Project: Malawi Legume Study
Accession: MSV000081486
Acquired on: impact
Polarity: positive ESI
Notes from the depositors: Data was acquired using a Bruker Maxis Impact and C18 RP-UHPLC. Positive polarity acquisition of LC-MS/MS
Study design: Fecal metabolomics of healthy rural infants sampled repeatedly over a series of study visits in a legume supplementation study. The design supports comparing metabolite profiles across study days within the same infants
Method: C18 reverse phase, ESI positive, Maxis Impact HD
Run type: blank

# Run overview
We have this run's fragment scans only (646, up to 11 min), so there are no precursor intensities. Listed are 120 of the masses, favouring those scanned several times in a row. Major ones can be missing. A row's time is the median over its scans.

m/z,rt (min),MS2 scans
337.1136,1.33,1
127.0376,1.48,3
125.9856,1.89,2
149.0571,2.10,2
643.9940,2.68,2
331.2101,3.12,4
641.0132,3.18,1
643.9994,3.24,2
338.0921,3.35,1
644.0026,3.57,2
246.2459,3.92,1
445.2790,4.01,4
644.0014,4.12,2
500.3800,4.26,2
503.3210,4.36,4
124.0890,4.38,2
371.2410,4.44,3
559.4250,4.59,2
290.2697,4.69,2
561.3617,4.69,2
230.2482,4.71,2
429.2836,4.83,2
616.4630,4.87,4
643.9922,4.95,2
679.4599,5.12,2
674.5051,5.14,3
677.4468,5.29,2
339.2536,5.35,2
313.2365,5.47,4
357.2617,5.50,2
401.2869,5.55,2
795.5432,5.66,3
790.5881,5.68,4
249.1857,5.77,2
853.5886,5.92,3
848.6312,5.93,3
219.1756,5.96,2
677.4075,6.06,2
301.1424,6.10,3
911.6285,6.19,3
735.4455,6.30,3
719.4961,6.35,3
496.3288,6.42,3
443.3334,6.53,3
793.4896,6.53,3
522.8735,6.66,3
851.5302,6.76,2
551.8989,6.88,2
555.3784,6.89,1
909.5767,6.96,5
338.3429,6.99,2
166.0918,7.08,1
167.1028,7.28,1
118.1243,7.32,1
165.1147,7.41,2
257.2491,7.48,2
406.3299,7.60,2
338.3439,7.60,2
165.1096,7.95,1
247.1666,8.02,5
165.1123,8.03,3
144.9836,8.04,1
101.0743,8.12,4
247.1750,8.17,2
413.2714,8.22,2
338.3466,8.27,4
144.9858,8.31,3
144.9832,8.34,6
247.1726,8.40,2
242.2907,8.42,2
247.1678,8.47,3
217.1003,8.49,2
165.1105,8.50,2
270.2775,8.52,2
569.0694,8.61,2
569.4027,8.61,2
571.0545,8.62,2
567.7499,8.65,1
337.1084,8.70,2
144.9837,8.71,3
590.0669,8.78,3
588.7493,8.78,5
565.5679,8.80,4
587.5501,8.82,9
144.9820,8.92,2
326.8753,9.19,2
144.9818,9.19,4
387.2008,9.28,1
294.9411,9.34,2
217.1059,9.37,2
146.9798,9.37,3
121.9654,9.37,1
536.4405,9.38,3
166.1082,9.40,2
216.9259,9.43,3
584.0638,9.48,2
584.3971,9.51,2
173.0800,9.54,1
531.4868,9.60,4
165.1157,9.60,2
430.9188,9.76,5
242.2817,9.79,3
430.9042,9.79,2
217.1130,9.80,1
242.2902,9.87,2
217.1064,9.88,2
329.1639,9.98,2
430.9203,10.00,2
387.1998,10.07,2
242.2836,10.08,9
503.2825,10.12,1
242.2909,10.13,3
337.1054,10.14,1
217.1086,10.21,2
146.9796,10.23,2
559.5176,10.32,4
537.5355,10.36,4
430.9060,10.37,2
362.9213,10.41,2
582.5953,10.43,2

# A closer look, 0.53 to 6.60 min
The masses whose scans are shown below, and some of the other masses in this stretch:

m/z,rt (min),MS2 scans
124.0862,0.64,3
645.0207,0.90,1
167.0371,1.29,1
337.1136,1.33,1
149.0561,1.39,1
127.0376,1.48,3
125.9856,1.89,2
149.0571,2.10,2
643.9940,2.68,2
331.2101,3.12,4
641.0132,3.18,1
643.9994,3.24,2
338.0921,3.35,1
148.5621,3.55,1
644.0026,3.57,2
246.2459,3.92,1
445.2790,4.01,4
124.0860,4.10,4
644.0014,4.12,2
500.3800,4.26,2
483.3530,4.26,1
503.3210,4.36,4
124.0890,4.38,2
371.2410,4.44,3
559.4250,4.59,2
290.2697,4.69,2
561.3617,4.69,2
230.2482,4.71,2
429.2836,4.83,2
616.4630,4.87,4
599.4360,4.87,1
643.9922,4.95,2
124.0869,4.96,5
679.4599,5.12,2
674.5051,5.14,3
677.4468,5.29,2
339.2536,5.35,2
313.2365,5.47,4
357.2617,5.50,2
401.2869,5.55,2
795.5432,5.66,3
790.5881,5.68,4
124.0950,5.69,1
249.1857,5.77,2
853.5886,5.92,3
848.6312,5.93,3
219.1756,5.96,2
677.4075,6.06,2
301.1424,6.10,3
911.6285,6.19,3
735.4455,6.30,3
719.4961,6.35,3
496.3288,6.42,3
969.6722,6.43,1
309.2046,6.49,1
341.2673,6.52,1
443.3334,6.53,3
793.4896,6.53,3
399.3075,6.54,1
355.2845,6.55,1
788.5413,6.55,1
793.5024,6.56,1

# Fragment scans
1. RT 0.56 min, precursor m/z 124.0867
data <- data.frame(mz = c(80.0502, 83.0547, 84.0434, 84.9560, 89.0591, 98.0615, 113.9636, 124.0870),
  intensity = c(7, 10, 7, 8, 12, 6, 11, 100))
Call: Ion formula probably C6H10N3+. This scan alone may not settle the call.

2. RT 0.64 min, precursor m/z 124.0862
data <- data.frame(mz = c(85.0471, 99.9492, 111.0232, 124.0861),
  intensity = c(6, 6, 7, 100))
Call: Ion formula probably C6H10N3+. This scan alone may not settle the call.

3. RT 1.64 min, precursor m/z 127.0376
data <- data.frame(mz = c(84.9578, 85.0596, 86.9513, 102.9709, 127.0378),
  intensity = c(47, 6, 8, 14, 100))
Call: Likely inorganic or metal-containing ion. This scan alone may not settle the call.

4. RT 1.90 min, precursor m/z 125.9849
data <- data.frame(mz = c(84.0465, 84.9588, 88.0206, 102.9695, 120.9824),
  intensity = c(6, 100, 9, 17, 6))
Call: Likely calcium adduct ion: CaC3H4NO2+.

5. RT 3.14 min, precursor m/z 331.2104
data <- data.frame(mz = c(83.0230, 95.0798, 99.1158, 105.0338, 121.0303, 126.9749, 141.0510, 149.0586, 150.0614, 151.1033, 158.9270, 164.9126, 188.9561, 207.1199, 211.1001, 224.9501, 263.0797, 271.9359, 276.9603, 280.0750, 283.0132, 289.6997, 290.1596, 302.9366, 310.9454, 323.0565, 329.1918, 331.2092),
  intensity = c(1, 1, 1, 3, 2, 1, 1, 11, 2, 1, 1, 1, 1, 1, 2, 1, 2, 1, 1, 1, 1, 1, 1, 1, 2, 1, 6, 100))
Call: Low-mass fragments fit 99.1158 C7H15+, 83.0230 C3H3N2O+. Formula: undetermined. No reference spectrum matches.

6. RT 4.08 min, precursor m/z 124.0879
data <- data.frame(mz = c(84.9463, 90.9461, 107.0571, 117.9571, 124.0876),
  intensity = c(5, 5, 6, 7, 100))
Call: Ion formula probably C6H10N3+. This scan alone may not settle the call.

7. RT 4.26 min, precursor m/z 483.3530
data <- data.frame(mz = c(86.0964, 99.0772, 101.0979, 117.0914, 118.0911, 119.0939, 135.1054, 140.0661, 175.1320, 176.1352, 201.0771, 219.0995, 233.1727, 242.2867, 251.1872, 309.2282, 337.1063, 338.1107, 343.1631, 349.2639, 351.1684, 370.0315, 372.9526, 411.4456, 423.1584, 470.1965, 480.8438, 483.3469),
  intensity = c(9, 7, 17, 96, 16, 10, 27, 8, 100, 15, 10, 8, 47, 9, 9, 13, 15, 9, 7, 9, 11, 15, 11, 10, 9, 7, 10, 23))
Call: Peaks explained: 309.2282 C15H33O6+, 201.0771 C9H13O5+, 175.1320 C9H19O3+, 117.0914 C6H13O2+. Likely PPG (8), CC(O)COC(C)COC(C)COC(C)COC(C)COC(C)COC(C)COC(C)CO (C24H50O9, [M+H]+). Class: Organooxygen compounds.
Chance of each structure for C24H50O9 [M+H]+:
- PPG (8), CC(O)COC(C)COC(C)COC(C)COC(C)COC(C)COC(C)COC(C)CO: 83%
- CC(O)COC(C)COC(C)COC(C)COCC(C)OCC(C)OCC(C)OCC(C)O: 4%
- something else: 13%

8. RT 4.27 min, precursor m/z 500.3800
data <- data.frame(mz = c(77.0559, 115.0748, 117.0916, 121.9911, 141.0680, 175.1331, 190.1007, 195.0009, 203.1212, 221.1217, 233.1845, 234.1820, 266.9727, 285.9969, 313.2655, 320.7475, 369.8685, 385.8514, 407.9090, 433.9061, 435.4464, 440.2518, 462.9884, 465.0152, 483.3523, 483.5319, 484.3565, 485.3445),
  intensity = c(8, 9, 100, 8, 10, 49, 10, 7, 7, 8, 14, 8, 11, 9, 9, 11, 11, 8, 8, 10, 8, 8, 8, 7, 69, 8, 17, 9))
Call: Comes out with scan 7, and the two masses fit one molecule, C24H50O9, as [M+H]+ there and [M+NH4]+ here. From this scan alone: Neutral losses: NH3 to 483.3523. Tentative formulas, best first: C28H51N3NaO3+ 0.28. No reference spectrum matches.

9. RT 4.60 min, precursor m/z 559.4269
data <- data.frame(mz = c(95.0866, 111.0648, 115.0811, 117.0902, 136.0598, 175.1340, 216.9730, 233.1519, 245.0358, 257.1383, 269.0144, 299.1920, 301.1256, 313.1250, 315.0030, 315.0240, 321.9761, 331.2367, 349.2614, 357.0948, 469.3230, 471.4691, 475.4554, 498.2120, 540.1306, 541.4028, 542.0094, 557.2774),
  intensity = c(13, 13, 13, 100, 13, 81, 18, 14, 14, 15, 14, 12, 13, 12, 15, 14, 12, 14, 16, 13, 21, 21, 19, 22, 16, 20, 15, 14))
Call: Low-mass fragments fit 95.0866 C7H11+. Formula: undetermined. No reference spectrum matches.

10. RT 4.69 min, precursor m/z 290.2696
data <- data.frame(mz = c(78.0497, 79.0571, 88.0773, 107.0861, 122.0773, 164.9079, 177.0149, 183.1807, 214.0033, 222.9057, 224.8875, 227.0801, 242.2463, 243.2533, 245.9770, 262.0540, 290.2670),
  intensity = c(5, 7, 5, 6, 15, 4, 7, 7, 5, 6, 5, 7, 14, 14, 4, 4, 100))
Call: Ion formula probably C16H36NO3+. This scan alone may not settle the call.

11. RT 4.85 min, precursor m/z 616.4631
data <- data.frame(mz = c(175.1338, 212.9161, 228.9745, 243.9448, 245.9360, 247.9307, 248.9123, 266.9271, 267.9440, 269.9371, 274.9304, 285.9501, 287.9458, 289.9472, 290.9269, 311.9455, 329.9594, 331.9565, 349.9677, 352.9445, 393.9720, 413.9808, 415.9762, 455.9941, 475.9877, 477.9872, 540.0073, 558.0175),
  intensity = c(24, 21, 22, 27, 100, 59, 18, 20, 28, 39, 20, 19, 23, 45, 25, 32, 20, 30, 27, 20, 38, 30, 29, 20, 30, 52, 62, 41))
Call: The ion is C30H66NO11+. This scan alone may not settle the call. Much of the strong signal is not assigned to this ion.

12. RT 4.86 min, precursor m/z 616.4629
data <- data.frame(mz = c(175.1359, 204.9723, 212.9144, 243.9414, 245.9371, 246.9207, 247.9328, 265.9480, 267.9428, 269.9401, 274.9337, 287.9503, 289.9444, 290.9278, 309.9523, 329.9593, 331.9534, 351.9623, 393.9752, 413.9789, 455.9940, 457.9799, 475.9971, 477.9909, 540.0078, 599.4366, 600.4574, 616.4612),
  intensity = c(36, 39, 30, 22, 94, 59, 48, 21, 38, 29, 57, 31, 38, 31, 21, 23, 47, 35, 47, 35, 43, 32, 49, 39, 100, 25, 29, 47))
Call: Neutral losses: NH3 to 599.4366. Ion formula probably C30H66NO11+. This scan alone may not settle the call. Much of the strong signal is not assigned to this ion.

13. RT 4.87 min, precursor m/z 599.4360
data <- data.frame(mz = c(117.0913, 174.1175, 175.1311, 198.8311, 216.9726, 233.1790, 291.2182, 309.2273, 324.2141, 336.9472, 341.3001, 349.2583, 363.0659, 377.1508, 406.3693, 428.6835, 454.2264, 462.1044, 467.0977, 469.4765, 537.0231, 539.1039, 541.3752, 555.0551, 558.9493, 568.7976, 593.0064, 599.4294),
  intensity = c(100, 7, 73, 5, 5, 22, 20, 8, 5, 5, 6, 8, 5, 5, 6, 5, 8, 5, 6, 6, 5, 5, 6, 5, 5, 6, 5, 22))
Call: Fragments: 291.2182 C15H31O5+, 117.0913 C6H13O2+. [M+H]+ of C30H62O11; best candidate, uncertain: PPG (10), CC(O)COC(C)COC(C)COC(C)COC(C)COC(C)COC(C)COC(C)COC(C)COC(C)CO. Class: Organooxygen compounds.
Chance of each structure for C30H62O11 [M+H]+:
- PPG (10), CC(O)COC(C)COC(C)COC(C)COC(C)COC(C)COC(C)COC(C)COC(C)COC(C)CO: 60%
- CC(O)COC(C)COC(C)COC(C)COC(C)COCC(C)OCC(C)OCC(C)OCC(C)OCC(C)O: 18%
- something else: 22%

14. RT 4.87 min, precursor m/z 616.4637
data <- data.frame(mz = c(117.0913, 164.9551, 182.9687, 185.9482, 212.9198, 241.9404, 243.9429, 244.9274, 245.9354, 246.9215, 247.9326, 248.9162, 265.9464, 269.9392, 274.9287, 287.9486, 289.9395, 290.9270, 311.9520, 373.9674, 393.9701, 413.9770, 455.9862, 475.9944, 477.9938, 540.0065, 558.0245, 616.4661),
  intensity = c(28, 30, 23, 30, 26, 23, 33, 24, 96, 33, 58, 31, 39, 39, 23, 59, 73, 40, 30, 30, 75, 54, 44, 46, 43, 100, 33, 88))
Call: Comes out with scan 13, and the two masses fit one molecule, C30H62O11, as [M+H]+ there and [M+NH4]+ here. The ion is then C30H66NO11+.

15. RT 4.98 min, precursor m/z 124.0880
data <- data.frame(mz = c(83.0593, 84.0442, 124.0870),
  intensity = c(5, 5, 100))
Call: Ion formula probably C6H10N3+. This scan alone may not settle the call.

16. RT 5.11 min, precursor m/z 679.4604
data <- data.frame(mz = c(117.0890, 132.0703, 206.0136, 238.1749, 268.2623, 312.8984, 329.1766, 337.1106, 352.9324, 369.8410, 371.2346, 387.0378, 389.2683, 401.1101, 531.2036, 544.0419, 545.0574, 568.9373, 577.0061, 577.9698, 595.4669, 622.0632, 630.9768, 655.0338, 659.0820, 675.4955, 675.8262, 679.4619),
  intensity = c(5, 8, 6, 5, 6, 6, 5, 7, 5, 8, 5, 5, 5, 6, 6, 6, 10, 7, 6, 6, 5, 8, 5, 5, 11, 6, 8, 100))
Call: Ion formula probably C33H68NaO12+. Another ion of the same compound would help confirm this.

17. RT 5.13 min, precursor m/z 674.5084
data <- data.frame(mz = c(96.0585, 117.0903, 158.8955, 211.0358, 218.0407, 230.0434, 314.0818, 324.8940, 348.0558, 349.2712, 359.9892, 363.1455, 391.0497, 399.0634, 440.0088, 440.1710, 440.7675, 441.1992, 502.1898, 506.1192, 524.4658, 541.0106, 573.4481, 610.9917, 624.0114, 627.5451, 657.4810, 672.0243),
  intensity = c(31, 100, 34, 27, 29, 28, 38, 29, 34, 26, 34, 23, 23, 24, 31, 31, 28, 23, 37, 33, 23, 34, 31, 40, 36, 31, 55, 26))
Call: Neutral losses: NH3 to 657.4810. Ion formula probably C33H72NO12+. This scan alone may not settle the call. Much of the strong signal is not assigned to this ion.

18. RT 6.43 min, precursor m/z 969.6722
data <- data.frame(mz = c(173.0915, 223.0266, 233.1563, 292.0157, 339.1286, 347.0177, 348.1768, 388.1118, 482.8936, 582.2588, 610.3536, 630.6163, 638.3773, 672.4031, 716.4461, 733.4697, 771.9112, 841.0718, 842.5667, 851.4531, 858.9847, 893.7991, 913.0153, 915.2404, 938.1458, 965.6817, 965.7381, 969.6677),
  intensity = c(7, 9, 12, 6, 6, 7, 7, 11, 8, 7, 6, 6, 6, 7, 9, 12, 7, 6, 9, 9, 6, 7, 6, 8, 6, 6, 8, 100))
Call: Ion formula probably C48H98NaO17+. Another ion of the same compound would help confirm this.

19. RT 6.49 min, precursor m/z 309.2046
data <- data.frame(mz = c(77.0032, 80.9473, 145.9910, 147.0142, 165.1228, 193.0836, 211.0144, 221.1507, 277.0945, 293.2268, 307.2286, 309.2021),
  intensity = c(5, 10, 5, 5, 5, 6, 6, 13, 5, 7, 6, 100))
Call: Assigned ions: 221.1507 C12H22NaO2+, 193.0836 C9H14NaO3+. [M+Na]+ of C16H30O4; best candidate, uncertain: 2,2,4-Trimethyl-1,3-pentadienol diisobutyrate, CC(C)C(=O)OCC(C)(C)C(OC(=O)C(C)C)C(C)C.

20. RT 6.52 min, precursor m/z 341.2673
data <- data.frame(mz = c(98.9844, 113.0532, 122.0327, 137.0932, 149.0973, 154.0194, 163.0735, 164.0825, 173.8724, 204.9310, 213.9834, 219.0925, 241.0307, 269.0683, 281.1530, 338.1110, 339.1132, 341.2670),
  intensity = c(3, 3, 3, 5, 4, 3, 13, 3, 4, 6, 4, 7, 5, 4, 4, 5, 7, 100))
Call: Ion formula probably C20H37O4+. This scan alone may not settle the call.

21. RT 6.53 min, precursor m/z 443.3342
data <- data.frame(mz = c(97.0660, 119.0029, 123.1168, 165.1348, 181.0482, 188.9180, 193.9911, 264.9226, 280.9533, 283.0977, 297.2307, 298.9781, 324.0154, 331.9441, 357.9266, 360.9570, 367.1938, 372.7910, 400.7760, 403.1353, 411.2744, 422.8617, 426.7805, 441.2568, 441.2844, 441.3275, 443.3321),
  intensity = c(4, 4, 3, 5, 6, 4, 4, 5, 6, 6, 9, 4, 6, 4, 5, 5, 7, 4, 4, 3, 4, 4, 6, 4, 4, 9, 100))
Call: Ion formula probably C23H48NaO6+. Another ion of the same compound would help confirm this.

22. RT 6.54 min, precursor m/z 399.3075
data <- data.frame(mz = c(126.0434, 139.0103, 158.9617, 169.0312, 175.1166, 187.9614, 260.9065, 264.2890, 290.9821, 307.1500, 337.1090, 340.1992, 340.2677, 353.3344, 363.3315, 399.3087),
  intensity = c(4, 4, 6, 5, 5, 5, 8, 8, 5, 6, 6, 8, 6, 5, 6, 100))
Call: Ion formula probably C21H44NaO5+. Another ion of the same compound would help confirm this.

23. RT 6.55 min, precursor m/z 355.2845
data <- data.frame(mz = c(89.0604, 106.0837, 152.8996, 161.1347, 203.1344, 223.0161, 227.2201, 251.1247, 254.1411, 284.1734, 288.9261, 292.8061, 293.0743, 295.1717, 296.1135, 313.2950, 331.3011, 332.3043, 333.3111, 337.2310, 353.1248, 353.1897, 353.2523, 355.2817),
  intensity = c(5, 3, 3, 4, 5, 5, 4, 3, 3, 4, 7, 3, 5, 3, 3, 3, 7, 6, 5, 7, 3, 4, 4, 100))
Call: Ion formula probably C21H39O4+. This scan alone may not settle the call.

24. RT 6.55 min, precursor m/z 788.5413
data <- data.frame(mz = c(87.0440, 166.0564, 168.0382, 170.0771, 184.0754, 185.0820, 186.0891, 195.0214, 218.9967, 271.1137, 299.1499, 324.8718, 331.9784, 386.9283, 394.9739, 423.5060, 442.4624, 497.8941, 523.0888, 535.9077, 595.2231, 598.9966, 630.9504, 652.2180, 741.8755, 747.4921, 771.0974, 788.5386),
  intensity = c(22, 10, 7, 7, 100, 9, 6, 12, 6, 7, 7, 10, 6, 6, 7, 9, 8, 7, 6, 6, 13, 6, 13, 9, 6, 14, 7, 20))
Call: Fragment formulas: 442.4624 C28H60NO2+, 271.1137 C20H15O+, 195.0214 C9H8O3P+, 185.0820 C9H13O4+, 184.0754 C12H10NO+, 87.0440 C4H7O2+. Ion formula probably C42H79NO10P+. Class: Glycerophospholipids.

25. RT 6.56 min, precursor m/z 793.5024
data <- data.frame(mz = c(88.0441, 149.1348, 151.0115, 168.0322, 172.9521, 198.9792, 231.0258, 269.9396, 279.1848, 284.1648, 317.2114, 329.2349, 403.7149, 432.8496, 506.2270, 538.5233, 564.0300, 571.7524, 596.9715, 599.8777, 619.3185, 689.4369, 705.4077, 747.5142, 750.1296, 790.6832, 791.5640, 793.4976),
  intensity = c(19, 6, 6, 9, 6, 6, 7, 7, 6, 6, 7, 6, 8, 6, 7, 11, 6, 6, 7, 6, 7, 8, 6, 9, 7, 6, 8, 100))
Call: Ion formula probably C42H75NaO10P+. Another ion of the same compound would help confirm this.

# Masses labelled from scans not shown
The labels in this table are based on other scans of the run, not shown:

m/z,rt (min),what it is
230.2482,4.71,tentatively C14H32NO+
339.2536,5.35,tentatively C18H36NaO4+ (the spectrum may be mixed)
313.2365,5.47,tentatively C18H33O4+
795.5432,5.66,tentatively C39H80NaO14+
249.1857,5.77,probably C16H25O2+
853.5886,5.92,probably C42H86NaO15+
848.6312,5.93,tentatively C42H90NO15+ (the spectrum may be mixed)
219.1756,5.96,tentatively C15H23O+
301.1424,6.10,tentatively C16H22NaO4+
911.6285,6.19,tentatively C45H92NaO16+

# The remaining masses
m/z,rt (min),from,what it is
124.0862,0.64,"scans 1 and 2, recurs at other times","tentatively C6H10N3+ (perhaps background, or a peak's tail)"
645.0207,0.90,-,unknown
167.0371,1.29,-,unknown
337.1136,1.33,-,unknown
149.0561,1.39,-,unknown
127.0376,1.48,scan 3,probably an inorganic or metal-containing ion
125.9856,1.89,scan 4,probably a calcium adduct ion
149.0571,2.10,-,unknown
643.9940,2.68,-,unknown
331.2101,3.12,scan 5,unknown
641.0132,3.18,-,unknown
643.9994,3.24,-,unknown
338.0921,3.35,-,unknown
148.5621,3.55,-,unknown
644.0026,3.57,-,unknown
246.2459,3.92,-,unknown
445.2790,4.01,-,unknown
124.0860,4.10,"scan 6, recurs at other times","tentatively C6H10N3+ (perhaps background, or a peak's tail)"
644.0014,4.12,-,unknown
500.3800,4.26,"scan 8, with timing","probably [M+NH4]+ of the molecule that gives 483.3530 (likely PPG (8)), usually a lab contaminant"
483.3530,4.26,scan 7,"likely PPG (8), C24H50O9 [M+H]+, usually a lab contaminant"
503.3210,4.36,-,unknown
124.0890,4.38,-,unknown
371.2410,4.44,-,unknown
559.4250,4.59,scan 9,unknown
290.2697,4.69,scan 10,tentatively C16H36NO3+
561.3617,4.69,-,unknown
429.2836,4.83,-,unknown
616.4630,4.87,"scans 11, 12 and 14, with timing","probably [M+NH4]+ of the molecule that gives 599.4360 (tentatively PPG (10)), usually a lab contaminant"
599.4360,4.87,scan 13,"tentatively PPG (10), C30H62O11 [M+H]+, usually a lab contaminant"
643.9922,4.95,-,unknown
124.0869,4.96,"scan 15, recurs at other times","tentatively C6H10N3+ (perhaps background, or a peak's tail)"
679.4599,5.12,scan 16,tentatively C33H68NaO12+
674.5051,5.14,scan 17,tentatively C33H72NO12+ (the spectrum may be mixed)
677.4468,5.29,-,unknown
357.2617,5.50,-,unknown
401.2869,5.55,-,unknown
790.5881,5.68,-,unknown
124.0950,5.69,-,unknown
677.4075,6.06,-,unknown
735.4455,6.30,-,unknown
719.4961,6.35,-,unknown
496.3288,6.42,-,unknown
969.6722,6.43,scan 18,tentatively C48H98NaO17+
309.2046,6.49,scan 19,"tentatively 2,2,4-Trimethyl-1,3-pentadienol diisobutyrate, C16H30O4 [M+Na]+, usually a lab contaminant"
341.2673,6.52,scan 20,tentatively C20H37O4+
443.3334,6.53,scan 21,tentatively C23H48NaO6+
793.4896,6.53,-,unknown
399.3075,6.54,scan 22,tentatively C21H44NaO5+
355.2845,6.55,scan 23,tentatively C21H39O4+
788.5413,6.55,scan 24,tentatively C42H79NO10P+
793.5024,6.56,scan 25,tentatively C42H75NaO10P+

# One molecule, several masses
- At 4.26 min, 2 masses probably come from one molecule, likely PPG (8) (C24H50O9), usually a lab contaminant: 483.3530 [M+H]+ and 500.3800 [M+NH4]+.
- At 4.87 min, 2 masses probably come from one molecule, tentatively PPG (10) (C30H62O11), usually a lab contaminant: 599.4360 [M+H]+ and 616.4630 [M+NH4]+.